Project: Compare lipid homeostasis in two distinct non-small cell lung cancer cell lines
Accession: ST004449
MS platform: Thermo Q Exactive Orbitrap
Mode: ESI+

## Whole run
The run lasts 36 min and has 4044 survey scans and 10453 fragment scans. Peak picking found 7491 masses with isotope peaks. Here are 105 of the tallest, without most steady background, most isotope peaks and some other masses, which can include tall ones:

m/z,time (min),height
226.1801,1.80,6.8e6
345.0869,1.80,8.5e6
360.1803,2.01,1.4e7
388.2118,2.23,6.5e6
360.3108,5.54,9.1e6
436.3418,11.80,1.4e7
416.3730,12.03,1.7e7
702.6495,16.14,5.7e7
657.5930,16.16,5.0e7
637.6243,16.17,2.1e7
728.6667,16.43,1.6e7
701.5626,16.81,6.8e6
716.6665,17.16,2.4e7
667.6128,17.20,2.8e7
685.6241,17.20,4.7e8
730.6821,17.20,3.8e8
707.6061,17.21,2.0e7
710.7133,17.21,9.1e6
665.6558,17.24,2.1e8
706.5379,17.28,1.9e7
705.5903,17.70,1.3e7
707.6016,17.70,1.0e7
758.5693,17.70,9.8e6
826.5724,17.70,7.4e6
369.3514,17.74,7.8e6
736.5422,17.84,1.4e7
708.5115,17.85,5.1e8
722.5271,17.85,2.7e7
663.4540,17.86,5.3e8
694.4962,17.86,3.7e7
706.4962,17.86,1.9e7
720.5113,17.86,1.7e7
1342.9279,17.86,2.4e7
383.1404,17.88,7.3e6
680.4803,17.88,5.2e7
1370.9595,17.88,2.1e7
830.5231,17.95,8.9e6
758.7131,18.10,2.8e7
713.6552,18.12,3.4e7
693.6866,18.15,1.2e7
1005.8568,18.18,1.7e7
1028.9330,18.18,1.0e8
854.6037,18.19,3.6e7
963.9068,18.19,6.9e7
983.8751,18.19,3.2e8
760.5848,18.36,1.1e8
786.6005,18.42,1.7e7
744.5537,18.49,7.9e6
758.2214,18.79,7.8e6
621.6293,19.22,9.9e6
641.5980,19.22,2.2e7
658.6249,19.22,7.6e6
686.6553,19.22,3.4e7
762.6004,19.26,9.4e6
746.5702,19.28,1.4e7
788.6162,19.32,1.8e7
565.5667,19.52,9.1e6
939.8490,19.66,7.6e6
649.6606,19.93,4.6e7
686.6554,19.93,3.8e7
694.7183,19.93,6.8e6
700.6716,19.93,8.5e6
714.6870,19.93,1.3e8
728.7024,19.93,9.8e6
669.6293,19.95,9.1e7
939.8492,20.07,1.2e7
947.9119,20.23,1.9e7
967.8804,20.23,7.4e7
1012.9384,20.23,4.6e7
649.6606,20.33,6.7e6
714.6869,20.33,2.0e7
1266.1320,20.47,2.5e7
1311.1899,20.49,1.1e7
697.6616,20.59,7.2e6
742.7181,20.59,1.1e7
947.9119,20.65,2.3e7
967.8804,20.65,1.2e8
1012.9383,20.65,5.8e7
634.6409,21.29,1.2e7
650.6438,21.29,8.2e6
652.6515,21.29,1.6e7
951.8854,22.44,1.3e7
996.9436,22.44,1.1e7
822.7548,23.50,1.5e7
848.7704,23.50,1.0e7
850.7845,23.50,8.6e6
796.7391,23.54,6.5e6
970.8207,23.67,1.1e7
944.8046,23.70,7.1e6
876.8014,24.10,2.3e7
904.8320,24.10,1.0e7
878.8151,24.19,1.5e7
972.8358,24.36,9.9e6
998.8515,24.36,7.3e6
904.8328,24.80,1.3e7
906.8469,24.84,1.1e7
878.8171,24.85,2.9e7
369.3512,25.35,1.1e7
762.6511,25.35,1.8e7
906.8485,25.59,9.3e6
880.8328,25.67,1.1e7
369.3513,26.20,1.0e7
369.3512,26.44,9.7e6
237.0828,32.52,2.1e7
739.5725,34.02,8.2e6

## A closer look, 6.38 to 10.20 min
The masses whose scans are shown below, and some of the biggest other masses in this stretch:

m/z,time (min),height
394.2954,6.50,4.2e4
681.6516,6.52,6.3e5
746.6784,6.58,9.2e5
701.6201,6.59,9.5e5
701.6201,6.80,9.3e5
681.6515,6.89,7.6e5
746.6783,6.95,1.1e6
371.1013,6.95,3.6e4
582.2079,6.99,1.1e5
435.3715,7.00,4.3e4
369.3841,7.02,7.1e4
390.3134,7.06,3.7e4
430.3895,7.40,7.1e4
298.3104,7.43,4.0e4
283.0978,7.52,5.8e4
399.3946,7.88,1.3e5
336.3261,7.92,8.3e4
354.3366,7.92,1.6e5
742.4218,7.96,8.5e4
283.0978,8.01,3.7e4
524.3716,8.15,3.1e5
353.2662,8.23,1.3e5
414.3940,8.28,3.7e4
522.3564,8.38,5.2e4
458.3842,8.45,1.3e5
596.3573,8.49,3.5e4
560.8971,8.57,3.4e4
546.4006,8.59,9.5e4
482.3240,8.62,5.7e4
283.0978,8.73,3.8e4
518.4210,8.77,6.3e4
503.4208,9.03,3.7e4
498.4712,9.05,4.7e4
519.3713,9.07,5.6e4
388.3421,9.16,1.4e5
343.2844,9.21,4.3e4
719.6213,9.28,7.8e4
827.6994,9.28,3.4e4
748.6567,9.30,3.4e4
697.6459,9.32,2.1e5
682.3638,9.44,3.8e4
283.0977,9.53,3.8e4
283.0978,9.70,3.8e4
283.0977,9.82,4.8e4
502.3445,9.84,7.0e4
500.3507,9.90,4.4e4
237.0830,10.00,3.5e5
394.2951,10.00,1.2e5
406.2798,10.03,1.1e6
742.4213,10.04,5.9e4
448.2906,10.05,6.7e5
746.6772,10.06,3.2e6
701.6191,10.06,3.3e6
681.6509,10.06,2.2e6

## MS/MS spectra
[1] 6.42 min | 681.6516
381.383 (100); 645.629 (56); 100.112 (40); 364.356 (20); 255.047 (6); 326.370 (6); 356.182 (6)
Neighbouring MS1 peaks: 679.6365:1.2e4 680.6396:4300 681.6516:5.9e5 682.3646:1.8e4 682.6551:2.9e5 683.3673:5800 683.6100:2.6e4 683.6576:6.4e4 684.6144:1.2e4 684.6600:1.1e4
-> Tentatively CCCCCCC(O)CCCCCCCCCCC(=O)NCCCCCCNC(=O)CCCCCCCCCCC(O)CCCCCC or a related isomer (C42H84N2O4, [M+H]+). Class: Fatty Acyls.
Peaks:
- 100.112 C6H14N+
- 364.356 C24H46NO+
- 381.383 C24H49N2O+
- 645.629 C42H81N2O2+ loss of 2 H2O

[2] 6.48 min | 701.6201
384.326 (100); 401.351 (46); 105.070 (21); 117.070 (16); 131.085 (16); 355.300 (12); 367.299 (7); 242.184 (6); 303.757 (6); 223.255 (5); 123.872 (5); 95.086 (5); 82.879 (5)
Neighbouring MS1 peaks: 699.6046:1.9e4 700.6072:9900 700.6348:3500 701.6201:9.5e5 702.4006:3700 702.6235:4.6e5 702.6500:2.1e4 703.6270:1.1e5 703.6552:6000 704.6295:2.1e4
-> Tentatively CCCCCCC(O)CCCCCCCCCCC(=O)NCc1cccc(CNC(=O)CCCCCCCCCCC(O)CCCCCC)c1 or a related isomer (C44H80N2O4, [M+H]+). Class: Fatty Acyls.
Peaks:
- 95.086 C7H11+
- 105.070 C8H9+
- 117.070 C9H9+
- 131.085 C10H11+
- 355.300 C25H39O+
- 367.299 C26H39O+
- 384.326 C26H42NO+
- 401.351 C26H45N2O+

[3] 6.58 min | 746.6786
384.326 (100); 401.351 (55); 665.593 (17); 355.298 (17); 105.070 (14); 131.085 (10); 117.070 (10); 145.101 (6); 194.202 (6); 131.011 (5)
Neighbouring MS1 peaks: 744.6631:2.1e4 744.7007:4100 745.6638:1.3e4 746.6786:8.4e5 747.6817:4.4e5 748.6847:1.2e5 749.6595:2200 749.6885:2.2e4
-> Small ions: 145.101 C11H13+, 131.085 C10H11+, 117.070 C9H9+, 105.070 C8H9+.

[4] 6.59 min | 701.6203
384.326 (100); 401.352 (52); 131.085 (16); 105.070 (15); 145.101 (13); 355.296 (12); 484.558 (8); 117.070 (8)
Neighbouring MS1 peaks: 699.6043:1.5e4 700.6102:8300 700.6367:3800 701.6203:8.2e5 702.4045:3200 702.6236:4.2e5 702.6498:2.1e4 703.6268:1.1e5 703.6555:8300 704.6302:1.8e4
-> Tentatively CCCCCCC(O)CCCCCCCCCCC(=O)NCc1cccc(CNC(=O)CCCCCCCCCCC(O)CCCCCC)c1 or a related isomer (C44H80N2O4, [M+H]+). Class: Fatty Acyls.
Peaks:
- 105.070 C8H9+
- 117.070 C9H9+
- 131.085 C10H11+
- 145.101 C11H13+
- 355.296 C20H39N2O3+
- 384.326 C26H42NO+
- 401.352 C26H45N2O+

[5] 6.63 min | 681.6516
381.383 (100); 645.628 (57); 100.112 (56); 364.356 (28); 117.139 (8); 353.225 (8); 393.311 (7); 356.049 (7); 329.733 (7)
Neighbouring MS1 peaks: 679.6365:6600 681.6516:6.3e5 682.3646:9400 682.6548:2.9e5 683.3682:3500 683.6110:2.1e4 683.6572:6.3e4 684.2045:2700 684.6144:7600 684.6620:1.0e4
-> Tentatively CCCCCCC(O)CCCCCCCCCCC(=O)NCCCCCCNC(=O)CCCCCCCCCCC(O)CCCCCC or a related isomer (C42H84N2O4, [M+H]+).
Peaks:
- 100.112 C6H14N+
- 117.139 C6H17N2+
- 364.356 C24H46NO+
- 381.383 C24H49N2O+
- 645.628 C42H81N2O2+ loss of 2 H2O

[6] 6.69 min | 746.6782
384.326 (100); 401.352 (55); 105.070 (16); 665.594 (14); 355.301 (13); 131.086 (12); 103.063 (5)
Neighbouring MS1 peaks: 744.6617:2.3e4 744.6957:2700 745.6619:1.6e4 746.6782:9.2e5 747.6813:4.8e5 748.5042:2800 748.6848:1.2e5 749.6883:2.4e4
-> Small ions: 131.086 C10H11+, 105.070 C8H9+. Ranked ion formulas (unconfirmed): C44H93NO5P+, score 0.38.

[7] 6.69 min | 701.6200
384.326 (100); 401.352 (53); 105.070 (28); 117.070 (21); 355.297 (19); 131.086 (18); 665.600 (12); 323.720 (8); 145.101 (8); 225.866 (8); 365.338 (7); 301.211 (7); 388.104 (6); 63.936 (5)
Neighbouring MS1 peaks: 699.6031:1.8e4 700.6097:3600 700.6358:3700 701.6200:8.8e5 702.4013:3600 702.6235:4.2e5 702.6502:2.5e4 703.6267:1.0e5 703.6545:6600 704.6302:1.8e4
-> Tentatively CCCCCCC(O)CCCCCCCCCCC(=O)NCc1cccc(CNC(=O)CCCCCCCCCCC(O)CCCCCC)c1 or a related isomer (C44H80N2O4, [M+H]+). Class: Fatty Acyls.
Peaks:
- 105.070 C8H9+
- 117.070 C9H9+
- 131.086 C10H11+
- 145.101 C11H13+
- 301.211 C15H29N2O4+
- 384.326 C26H42NO+
- 401.352 C26H45N2O+
- 665.600 C44H77N2O2+ loss of 2 H2O

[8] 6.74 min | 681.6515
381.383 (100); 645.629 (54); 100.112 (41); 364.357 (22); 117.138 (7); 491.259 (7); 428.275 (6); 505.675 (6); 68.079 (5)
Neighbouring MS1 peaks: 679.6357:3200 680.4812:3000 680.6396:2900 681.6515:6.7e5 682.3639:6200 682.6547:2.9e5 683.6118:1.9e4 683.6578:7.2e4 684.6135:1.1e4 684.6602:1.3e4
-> Tentatively CCCCCCC(O)CCCCCCCCCCC(=O)NCCCCCCNC(=O)CCCCCCCCCCC(O)CCCCCC or a related isomer (C42H84N2O4, [M+H]+). Class: Fatty Acyls.
Peaks:
- 100.112 C6H14N+
- 117.138 C6H17N2+
- 364.357 C24H46NO+
- 381.383 C24H49N2O+
- 645.629 C42H81N2O2+ loss of 2 H2O

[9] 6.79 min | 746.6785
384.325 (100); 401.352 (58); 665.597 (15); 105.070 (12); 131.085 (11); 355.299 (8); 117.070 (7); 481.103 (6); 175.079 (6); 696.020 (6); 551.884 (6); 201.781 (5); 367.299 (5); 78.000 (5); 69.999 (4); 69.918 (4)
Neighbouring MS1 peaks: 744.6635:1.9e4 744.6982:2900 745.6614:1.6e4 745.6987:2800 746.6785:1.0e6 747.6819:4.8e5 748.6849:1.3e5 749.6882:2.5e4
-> Small ions: 131.085 C10H11+, 117.070 C9H9+, 105.070 C8H9+.

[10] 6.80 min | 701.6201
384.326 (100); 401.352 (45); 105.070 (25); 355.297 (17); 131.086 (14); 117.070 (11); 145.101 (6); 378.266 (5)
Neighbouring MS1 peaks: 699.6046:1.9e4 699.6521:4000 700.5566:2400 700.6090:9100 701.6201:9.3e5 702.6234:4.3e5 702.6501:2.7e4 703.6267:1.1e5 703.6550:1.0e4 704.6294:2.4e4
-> Tentatively CCCCCCC(O)CCCCCCCCCCC(=O)NCc1cccc(CNC(=O)CCCCCCCCCCC(O)CCCCCC)c1 or a related isomer (C44H80N2O4, [M+H]+).
Peaks:
- 105.070 C8H9+
- 117.070 C9H9+
- 131.086 C10H11+
- 145.101 C11H13+
- 384.326 C26H42NO+
- 401.352 C26H45N2O+

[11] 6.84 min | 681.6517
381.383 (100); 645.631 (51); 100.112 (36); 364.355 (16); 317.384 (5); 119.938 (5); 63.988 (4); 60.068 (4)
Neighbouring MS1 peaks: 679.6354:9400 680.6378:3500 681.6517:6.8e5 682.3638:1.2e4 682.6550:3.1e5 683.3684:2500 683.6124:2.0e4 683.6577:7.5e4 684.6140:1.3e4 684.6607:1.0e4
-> Tentatively CCCCCCC(O)CCCCCCCCCCC(=O)NCCCCCCNC(=O)CCCCCCCCCCC(O)CCCCCC or a related isomer (C42H84N2O4, [M+H]+). Class: Fatty Acyls.
Peaks:
- 100.112 C6H14N+
- 381.383 C24H49N2O+
- 645.631 C42H81N2O2+ loss of 2 H2O

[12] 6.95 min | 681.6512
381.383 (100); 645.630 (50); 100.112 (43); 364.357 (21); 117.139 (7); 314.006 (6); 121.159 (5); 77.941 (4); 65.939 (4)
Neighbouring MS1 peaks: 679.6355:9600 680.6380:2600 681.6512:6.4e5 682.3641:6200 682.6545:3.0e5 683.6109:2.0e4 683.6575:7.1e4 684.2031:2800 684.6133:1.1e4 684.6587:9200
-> Tentatively CCCCCCC(O)CCCCCCCCCCC(=O)NCCCCCCNC(=O)CCCCCCCCCCC(O)CCCCCC or a related isomer (C42H84N2O4, [M+H]+). Class: Fatty Acyls.
Peaks:
- 100.112 C6H14N+
- 117.139 C6H17N2+
- 364.357 C24H46NO+
- 381.383 C24H49N2O+
- 645.630 C42H81N2O2+ loss of 2 H2O

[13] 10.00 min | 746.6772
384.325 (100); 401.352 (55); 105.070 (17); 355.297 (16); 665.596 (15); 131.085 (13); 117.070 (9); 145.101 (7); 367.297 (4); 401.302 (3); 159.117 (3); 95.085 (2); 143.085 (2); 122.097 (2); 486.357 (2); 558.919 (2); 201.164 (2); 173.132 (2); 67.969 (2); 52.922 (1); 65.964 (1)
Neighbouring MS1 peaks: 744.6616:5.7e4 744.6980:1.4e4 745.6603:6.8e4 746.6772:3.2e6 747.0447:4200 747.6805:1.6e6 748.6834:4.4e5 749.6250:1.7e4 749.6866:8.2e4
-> Small ions: 145.101 C11H13+, 131.085 C10H11+, 117.070 C9H9+, 105.070 C8H9+.

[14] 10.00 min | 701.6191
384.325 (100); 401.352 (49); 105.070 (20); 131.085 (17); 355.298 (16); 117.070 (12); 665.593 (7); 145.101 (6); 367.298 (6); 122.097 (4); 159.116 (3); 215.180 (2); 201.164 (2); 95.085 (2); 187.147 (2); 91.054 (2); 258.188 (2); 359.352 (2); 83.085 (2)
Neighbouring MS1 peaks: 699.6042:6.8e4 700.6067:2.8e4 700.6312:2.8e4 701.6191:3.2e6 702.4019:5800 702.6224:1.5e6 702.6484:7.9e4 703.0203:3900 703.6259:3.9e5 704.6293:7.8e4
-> Tentatively CCCCCCC(O)CCCCCCCCCCC(=O)NCc1cccc(CNC(=O)CCCCCCCCCCC(O)CCCCCC)c1 or a related isomer (C44H80N2O4, [M+H]+). Class: Fatty Acyls.
Peaks:
- 105.070 C8H9+
- 117.070 C9H9+
- 131.085 C10H11+
- 145.101 C11H13+
- 355.298 C25H39O+
- 367.298 C26H39O+
- 384.325 C26H42NO+
- 401.352 C26H45N2O+

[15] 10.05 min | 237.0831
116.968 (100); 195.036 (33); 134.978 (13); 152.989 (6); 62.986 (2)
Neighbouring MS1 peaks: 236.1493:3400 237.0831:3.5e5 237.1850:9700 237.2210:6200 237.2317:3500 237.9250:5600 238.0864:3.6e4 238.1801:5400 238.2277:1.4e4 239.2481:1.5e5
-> Reads as inorganic or metal-containing ion.

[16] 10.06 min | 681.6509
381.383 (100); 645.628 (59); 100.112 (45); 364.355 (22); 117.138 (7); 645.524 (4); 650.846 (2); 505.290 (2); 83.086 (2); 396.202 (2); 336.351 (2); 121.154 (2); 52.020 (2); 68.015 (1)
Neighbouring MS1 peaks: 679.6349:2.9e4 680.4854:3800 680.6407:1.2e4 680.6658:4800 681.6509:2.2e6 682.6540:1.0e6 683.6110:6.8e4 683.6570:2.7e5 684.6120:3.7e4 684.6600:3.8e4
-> Tentatively CCCCCCC(O)CCCCCCCCCCC(=O)NCCCCCCNC(=O)CCCCCCCCCCC(O)CCCCCC or a related isomer (C42H84N2O4, [M+H]+). Class: Fatty Acyls.
Peaks:
- 100.112 C6H14N+
- 117.138 C6H17N2+
- 381.383 C24H49N2O+
- 645.628 C42H81N2O2+ loss of 2 H2O

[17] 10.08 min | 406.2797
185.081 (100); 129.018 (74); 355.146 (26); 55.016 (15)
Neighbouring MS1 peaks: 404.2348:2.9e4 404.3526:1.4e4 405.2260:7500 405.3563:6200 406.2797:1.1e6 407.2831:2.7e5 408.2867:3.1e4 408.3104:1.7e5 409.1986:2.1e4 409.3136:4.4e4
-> C20H40NO7+; most likely C20H36O7 as [M+NH4]+. No structure assigned. Class: Carboxylic acids and derivatives. A better scan would help confirm this.
Peaks:
- 129.018 C5H5O4+
- 185.081 C9H13O4+
Possible structures for C20H36O7 [M+NH4]+ (probability):
- CCCCCCOC(=O)C(O)(CC(=O)OCCCC)CC(=O)OCCCC: 25%
- CCCCCCOC(=O)CC(O)(CC(=O)OCCCC)C(=O)OCCCC (in silico): 13%
- tributyl 2-ethoxypropane-1,2,3-tricarboxylate, CCCCOC(=O)CC(CC(=O)OCCCC)(OCC)C(=O)OCCCC: 3%
- other: 59%

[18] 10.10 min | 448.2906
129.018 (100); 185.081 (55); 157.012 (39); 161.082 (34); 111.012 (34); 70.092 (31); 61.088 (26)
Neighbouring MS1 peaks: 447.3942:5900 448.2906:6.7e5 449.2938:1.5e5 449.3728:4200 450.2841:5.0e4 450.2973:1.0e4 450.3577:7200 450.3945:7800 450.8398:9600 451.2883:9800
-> Ion formula probably C22H42NO8+.
Peaks:
- 129.018 C5H5O4+
- 157.012 C6H5O5+
- 185.081 C9H13O4+

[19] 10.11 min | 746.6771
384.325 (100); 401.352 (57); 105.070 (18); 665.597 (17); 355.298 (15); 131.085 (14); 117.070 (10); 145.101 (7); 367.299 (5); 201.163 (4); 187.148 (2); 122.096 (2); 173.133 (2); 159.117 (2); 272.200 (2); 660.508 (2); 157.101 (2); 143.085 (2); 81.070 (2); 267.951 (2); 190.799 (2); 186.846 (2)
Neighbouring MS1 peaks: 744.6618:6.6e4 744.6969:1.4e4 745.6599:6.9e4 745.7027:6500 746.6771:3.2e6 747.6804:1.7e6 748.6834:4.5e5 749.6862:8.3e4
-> Small ions: 145.101 C11H13+, 131.085 C10H11+, 117.070 C9H9+, 105.070 C8H9+. Ranked ion formulas (unconfirmed): C46H88N3O4+, score 0.24.

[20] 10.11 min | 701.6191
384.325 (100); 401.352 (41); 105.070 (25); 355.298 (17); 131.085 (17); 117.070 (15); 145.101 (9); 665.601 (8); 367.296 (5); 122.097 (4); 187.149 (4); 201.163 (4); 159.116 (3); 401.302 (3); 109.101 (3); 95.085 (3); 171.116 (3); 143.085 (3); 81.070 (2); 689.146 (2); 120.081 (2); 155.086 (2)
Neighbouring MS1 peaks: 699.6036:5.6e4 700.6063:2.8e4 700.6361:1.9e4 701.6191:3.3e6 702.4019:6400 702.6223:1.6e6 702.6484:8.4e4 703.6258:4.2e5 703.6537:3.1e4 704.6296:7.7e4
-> Tentatively CCCCCCC(O)CCCCCCCCCCC(=O)NCc1cccc(CNC(=O)CCCCCCCCCCC(O)CCCCCC)c1 or a related isomer (C44H80N2O4, [M+H]+).
Peaks:
- 105.070 C8H9+
- 117.070 C9H9+
- 131.085 C10H11+
- 145.101 C11H13+
- 355.298 C25H39O+
- 367.296 C21H39N2O3+
- 384.325 C26H42NO+
- 401.352 C26H45N2O+

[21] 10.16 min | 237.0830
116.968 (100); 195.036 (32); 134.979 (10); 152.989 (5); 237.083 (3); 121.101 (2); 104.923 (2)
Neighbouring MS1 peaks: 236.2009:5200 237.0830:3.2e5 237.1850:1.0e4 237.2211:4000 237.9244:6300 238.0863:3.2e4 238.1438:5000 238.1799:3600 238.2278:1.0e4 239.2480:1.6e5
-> Reads as inorganic or metal-containing ion.

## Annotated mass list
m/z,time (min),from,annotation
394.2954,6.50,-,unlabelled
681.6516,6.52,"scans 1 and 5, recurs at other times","tentatively CCCCCCC(O)CCCCCCCCCCC(=O)NCCCCCCNC(=O)CCCCCCCCCCC(O)CCCCCC or an isomer, C42H84N2O4 [M+H]+, usually a lab contaminant (perhaps background, or a peak's tail)"
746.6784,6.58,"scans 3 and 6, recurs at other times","unlabelled (perhaps background, or a peak's tail)"
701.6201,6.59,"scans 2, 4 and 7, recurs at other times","tentatively CCCCCCC(O)CCCCCCCCCCC(=O)NCc1cccc(CNC(=O)CCCCCCCCCCC(O)CCCCCC)c1 or an isomer, C44H80N2O4 [M+H]+, usually a lab contaminant (perhaps background, or a peak's tail)"
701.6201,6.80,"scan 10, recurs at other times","tentatively CCCCCCC(O)CCCCCCCCCCC(=O)NCc1cccc(CNC(=O)CCCCCCCCCCC(O)CCCCCC)c1 or an isomer, C44H80N2O4 [M+H]+, usually a lab contaminant (perhaps background, or a peak's tail)"
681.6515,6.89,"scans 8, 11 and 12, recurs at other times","tentatively CCCCCCC(O)CCCCCCCCCCC(=O)NCCCCCCNC(=O)CCCCCCCCCCC(O)CCCCCC or an isomer, C42H84N2O4 [M+H]+, usually a lab contaminant (perhaps background, or a peak's tail)"
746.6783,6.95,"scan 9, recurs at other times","unlabelled (perhaps background, or a peak's tail)"
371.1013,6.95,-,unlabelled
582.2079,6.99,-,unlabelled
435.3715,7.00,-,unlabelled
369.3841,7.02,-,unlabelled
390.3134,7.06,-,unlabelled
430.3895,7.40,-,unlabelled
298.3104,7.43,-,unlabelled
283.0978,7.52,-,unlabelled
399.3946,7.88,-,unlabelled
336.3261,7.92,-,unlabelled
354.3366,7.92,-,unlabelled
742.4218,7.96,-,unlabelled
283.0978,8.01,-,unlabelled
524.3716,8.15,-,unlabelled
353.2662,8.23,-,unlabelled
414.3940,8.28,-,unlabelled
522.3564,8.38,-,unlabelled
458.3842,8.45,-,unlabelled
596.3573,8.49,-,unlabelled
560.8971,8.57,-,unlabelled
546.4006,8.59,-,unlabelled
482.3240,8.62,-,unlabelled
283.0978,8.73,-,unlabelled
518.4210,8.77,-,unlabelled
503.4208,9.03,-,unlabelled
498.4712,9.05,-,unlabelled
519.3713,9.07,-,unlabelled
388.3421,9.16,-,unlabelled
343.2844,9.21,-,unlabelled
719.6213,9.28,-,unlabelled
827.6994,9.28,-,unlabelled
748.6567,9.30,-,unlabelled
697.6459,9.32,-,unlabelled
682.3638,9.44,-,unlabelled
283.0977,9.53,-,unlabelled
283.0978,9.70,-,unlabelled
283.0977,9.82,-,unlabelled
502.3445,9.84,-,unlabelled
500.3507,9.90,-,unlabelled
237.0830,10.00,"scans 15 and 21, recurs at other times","probably an inorganic or metal-containing ion (perhaps background, or a peak's tail)"
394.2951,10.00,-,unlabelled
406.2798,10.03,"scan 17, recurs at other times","probably C20H36O7 [M+NH4]+ (perhaps background, or a peak's tail)"
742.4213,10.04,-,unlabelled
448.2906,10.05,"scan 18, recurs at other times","tentatively C22H42NO8+ (perhaps background, or a peak's tail)"
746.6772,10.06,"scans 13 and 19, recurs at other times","unlabelled (perhaps background, or a peak's tail)"
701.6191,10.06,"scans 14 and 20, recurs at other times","tentatively CCCCCCC(O)CCCCCCCCCCC(=O)NCc1cccc(CNC(=O)CCCCCCCCCCC(O)CCCCCC)c1 or an isomer, C44H80N2O4 [M+H]+, usually a lab contaminant (perhaps background, or a peak's tail)"
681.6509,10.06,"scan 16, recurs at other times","tentatively CCCCCCC(O)CCCCCCCCCCC(=O)NCCCCCCNC(=O)CCCCCCCCCCC(O)CCCCCC or an isomer, C42H84N2O4 [M+H]+, usually a lab contaminant (perhaps background, or a peak's tail)"